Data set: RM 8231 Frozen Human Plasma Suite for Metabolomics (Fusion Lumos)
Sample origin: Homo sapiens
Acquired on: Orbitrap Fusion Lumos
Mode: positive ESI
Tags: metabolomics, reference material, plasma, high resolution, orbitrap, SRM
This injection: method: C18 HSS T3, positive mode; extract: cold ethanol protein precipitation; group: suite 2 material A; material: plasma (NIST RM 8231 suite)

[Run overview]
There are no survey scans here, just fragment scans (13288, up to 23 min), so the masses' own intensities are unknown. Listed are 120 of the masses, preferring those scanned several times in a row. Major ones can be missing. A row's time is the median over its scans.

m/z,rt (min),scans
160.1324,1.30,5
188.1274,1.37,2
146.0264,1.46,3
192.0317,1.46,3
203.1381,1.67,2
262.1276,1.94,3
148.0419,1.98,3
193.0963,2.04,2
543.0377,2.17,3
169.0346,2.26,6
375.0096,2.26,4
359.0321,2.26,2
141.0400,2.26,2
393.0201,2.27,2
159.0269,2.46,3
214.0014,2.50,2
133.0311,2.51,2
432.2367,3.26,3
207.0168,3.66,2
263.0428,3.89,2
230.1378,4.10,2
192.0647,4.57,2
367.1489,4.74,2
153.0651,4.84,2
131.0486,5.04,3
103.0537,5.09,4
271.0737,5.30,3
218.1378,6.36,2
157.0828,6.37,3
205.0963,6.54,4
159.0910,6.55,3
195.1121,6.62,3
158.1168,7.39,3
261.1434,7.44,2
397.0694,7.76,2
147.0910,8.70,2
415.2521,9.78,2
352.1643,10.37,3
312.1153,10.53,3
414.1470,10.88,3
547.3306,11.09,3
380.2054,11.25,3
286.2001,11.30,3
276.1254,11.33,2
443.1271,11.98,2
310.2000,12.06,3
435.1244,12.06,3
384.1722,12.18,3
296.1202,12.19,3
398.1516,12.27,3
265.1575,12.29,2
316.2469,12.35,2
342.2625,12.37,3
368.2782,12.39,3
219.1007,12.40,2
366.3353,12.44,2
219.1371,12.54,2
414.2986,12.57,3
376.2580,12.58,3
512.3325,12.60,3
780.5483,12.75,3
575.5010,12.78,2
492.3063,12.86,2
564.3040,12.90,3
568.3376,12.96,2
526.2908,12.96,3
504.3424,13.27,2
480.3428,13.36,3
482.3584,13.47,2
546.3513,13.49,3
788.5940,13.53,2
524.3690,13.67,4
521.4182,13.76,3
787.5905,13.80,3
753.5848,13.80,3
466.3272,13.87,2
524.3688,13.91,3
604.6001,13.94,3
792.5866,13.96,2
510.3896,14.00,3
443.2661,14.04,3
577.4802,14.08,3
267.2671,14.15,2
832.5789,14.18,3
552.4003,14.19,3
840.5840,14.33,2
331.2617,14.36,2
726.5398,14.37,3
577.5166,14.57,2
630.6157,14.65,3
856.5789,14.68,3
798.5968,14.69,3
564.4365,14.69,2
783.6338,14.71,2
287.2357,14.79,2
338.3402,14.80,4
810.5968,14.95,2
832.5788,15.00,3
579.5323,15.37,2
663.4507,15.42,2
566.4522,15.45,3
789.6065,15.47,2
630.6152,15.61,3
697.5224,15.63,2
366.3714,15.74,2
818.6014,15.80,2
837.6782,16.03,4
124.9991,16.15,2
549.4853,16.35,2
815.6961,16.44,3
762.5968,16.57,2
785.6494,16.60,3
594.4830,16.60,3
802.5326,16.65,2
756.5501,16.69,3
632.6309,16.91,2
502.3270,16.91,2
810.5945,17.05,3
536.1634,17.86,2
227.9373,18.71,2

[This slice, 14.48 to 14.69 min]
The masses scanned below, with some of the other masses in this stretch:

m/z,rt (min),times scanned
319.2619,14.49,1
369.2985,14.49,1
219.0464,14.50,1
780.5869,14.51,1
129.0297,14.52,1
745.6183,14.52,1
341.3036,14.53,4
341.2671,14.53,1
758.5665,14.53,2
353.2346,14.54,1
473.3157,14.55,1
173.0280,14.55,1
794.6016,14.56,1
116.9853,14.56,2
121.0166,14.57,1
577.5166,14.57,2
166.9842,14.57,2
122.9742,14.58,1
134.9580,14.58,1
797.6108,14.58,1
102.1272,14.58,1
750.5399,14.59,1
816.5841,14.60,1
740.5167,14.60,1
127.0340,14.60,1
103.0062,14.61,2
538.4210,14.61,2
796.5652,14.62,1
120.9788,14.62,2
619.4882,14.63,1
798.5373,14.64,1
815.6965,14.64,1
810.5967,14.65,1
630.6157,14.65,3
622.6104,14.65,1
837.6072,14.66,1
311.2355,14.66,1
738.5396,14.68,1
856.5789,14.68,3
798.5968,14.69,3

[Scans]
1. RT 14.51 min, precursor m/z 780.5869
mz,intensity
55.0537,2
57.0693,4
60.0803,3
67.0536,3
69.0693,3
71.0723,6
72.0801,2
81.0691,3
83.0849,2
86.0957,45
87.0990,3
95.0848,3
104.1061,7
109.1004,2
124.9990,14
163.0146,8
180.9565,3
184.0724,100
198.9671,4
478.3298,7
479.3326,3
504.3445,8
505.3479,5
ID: Composition C45H83NO7P+; not identified further. Likely class: Glycerophospholipids. This scan alone may not settle the call.
Peak assignments:
  184.0724: C5H15NO4P+
  163.0146: C5H8O4P+
  124.9990: C2H6O4P+
  104.1061: C5H14NO+
  86.0957: C5H12N+

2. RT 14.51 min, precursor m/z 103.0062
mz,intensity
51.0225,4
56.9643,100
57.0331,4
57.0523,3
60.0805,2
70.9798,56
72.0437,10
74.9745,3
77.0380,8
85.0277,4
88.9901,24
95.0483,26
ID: Likely calcium adduct ion: CaC2H7O2+.

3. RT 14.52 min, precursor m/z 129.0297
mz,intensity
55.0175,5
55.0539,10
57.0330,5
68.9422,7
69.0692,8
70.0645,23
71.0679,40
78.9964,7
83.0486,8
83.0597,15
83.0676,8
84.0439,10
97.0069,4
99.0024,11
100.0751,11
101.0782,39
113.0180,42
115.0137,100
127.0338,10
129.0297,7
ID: Likely magnesium adduct ion: MgC6H5N2+.

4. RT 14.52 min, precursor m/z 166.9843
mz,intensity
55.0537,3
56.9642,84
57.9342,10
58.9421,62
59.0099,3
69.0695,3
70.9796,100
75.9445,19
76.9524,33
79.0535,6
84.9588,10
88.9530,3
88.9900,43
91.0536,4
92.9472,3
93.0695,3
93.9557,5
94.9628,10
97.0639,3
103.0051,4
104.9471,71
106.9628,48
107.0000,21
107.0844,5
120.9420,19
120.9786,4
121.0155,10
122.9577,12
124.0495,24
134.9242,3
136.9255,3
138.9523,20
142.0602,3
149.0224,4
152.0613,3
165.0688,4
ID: Reads as inorganic or metal-containing ion.

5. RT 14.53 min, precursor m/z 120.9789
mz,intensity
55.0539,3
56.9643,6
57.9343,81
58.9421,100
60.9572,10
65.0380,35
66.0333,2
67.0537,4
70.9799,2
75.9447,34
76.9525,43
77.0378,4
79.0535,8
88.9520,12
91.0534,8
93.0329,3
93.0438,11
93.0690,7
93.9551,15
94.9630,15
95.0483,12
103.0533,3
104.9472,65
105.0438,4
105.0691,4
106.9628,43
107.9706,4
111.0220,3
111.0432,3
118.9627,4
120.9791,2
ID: Reads as inorganic or metal-containing ion.

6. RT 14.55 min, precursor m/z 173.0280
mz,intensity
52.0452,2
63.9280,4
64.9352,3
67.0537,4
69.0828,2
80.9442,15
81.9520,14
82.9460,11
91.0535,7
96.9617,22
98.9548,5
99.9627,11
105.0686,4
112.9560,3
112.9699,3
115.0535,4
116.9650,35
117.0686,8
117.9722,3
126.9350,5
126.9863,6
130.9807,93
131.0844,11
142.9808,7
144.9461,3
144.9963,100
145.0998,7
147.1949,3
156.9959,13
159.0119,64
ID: Reads as inorganic or metal-containing ion. This scan alone may not settle the call.

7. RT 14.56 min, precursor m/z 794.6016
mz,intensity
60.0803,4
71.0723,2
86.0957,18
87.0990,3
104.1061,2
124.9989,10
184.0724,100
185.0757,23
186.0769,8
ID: ether phosphatidylcholine; PC O-38:5; C46H84NO7P; [M+H]+. Only the total of carbons and double bonds is known.
Peak assignments:
  184.0724: C5H15NO4P+
  124.9989: C2H6O4P+
  86.0957: C5H12N+

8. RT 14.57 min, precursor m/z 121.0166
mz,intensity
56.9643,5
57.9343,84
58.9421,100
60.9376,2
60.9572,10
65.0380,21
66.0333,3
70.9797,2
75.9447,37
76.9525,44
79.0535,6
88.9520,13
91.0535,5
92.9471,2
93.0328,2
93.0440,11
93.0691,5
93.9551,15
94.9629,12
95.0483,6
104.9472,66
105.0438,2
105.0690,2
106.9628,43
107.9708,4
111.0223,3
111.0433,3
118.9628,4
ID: Reads as inorganic or metal-containing ion.

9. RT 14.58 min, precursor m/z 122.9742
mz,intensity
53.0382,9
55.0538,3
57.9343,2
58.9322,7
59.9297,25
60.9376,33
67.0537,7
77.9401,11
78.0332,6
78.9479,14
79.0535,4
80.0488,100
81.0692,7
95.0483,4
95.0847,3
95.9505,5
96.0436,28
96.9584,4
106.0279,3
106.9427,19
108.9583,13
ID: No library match. Formula: undetermined.

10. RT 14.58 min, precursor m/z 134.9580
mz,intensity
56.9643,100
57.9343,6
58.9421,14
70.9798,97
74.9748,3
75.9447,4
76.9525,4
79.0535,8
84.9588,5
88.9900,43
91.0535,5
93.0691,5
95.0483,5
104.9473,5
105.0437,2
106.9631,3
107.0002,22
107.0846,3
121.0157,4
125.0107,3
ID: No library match. Formula: undetermined.

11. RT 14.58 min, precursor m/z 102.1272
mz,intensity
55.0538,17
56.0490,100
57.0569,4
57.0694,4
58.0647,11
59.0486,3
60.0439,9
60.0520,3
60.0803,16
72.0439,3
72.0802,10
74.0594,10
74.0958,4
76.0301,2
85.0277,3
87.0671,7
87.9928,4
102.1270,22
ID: Ion C6H16N+, likely [M+H]+ of C6H15N; structure open.

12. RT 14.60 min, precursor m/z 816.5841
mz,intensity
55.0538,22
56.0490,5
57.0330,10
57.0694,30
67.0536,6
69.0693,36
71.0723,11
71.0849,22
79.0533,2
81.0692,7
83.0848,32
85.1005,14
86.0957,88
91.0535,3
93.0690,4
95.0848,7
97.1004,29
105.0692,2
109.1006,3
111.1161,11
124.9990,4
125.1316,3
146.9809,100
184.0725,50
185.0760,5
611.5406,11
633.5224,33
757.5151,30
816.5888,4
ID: Elutes with scan 7, and together they fit one molecule, C46H84NO7P, as [M+H]+ there and [M+Na]+ here. From this scan alone: Tentative composition C48H83NO7P+. This ion alone may not settle the call.
Peak assignments:
  816.5888: precursor
  633.5224: C46H67N+•
  184.0725: C5H15NO4P+
  111.1161: C8H15+
  97.1004: C7H13+
  95.0848: C7H11+
  86.0957: C5H12N+
  85.1005: C6H13+
  83.0848: C6H11+
  81.0692: C6H9+
  71.0849: C5H11+
  69.0693: C5H9+
  67.0536: C5H7+
  57.0694: C4H9+
  57.0330: C3H5O+
  56.0490: C3H6N+
  55.0538: C4H7+

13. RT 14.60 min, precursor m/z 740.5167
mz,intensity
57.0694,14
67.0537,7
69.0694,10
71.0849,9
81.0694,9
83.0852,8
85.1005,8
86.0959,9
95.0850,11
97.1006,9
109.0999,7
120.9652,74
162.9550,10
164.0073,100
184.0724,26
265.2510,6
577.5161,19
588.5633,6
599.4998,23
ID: Tentative composition C39H76NNaO8P+. Likely class: Glycerophospholipids.
Peak assignments:
  588.5633: C37H75NNaO2+
  577.5161: C37H69O4+
  265.2510: C18H33O+
  164.0073: C2H8NNaO4P+
  109.0999: C8H13+
  97.1006: C7H13+
  95.0850: C7H11+
  86.0959: C5H12N+
  85.1005: C6H13+
  83.0852: C6H11+
  81.0694: C6H9+
  71.0849: C5H11+
  69.0694: C5H9+
  67.0537: C5H7+
  57.0694: C4H9+

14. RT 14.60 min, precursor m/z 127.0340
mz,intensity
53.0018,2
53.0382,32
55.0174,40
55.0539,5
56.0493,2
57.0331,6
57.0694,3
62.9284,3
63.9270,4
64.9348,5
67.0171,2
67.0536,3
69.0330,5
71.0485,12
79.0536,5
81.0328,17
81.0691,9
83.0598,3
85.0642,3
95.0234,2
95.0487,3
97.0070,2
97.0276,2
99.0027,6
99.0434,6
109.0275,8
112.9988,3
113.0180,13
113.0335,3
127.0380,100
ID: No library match. Formula: undetermined. Losses from the precursor: C2H4 to 99.0027. Fragments with one fitting formula: 71.0485 C4H7O+, 53.0382 C4H5+.

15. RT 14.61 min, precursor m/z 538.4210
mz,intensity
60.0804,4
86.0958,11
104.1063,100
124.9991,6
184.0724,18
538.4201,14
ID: Ion C28H61NO6P+, likely [M+H]+ of C28H60NO6P; structure open. Likely class: Glycerophospholipids.
Peak assignments:
  538.4201: precursor
  184.0724: C5H15NO4P+
  124.9991: C2H6O4P+
  104.1063: C5H14NO+
  86.0958: C5H12N+
  60.0804: C3H10N+

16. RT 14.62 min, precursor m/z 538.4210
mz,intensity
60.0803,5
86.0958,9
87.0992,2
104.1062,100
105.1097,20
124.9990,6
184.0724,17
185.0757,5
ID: Ion C28H61NO6P+, likely [M+H]+ of C28H60NO6P; structure open. Likely class: Glycerophospholipids.
Peak assignments:
  184.0724: C5H15NO4P+
  124.9990: C2H6O4P+
  104.1062: C5H14NO+
  86.0958: C5H12N+
  60.0803: C3H10N+

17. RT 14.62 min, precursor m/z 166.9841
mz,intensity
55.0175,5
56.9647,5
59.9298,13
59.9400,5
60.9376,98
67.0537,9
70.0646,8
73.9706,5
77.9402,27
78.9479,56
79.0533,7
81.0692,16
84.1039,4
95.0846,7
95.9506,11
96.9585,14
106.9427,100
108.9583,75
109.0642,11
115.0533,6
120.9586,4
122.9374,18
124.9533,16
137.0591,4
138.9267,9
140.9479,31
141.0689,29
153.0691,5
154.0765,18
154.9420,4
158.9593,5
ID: Reads as inorganic or metal-containing ion.

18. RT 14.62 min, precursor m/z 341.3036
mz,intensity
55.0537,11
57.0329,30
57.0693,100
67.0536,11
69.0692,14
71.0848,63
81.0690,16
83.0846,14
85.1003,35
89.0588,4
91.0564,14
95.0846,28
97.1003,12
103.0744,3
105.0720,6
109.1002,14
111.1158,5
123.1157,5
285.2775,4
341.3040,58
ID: Probably MG 18:0, C21H42O4, as [M+H-H2O]+.
Peak assignments:
  341.3040: precursor
  285.2775: C18H37O2+ loss of C3H4O
  123.1157: C9H15+
  111.1158: C8H15+
  109.1002: C8H13+
  97.1003: C7H13+
  95.0846: C7H11+
  85.1003: C6H13+
  83.0846: C6H11+
  81.0690: C6H9+
  71.0848: C5H11+
  69.0692: C5H9+
  67.0536: C5H7+
  57.0693: C4H9+
  57.0329: C3H5O+
  55.0537: C4H7+

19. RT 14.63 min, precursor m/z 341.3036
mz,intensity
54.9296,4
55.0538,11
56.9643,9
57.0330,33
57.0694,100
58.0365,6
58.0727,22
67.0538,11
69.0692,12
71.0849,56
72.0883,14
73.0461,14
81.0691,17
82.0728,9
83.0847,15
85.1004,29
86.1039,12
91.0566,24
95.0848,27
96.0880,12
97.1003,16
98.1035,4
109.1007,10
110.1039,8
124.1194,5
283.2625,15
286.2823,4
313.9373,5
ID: Tentatively the lipid MG 18:0 (C21H42O4, [M+H-H2O]+).
Peak assignments:
  109.1007: C8H13+
  97.1003: C7H13+
  95.0848: C7H11+
  85.1004: C6H13+
  83.0847: C6H11+
  81.0691: C6H9+
  71.0849: C5H11+
  69.0692: C5H9+
  67.0538: C5H7+
  57.0694: C4H9+
  57.0330: C3H5O+
  55.0538: C4H7+

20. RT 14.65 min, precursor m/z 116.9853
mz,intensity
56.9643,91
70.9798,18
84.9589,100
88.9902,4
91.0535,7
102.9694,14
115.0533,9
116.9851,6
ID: Reads as inorganic or metal-containing ion.

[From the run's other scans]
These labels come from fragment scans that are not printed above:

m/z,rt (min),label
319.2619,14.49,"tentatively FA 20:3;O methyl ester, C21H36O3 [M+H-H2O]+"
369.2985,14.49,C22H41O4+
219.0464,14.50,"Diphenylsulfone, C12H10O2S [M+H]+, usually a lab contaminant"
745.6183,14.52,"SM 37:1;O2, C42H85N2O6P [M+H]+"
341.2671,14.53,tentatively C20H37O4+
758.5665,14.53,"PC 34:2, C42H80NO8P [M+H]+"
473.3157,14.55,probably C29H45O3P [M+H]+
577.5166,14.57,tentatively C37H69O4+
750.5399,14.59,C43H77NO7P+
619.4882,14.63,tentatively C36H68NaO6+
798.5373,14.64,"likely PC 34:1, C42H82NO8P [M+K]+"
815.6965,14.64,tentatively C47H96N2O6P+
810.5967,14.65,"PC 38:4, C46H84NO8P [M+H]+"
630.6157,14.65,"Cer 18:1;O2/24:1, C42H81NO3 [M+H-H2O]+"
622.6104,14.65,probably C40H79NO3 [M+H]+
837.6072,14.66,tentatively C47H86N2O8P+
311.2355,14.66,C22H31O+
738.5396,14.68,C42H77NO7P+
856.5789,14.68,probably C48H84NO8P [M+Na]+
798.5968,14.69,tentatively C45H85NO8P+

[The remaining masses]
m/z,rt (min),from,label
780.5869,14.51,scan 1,probably C45H83NO7P+
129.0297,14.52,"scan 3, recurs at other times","probably a magnesium adduct ion (perhaps background, or a peak's tail)"
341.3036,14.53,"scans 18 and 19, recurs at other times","likely MG 18:0, C21H42O4 [M+H-H2O]+ (perhaps background, or a peak's tail)"
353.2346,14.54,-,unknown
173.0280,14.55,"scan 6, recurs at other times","probably an inorganic or metal-containing ion (perhaps background, or a peak's tail)"
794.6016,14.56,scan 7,"PC O-38:5, C46H84NO7P [M+H]+"
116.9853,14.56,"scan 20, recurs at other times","probably an inorganic or metal-containing ion (perhaps background, or a peak's tail)"
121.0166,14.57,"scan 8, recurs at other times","probably an inorganic or metal-containing ion (perhaps background, or a peak's tail)"
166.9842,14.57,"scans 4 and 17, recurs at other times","probably an inorganic or metal-containing ion (perhaps background, or a peak's tail)"
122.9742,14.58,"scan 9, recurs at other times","unknown (perhaps background, or a peak's tail)"
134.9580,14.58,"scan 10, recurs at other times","unknown (perhaps background, or a peak's tail)"
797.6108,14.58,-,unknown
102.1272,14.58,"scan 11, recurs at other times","probably C6H15N [M+H]+ (perhaps background, or a peak's tail)"
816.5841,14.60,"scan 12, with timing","tentatively C48H83NO7P+, though it may just be [M+Na]+ of the molecule that gives 794.6016 (PC O-38:5)"
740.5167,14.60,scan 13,tentatively C39H76NNaO8P+
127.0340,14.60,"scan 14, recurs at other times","unknown (perhaps background, or a peak's tail)"
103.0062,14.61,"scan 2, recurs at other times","probably a calcium adduct ion (perhaps background, or a peak's tail)"
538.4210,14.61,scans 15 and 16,probably C28H60NO6P [M+H]+
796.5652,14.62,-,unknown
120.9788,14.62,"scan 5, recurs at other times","probably an inorganic or metal-containing ion (perhaps background, or a peak's tail)"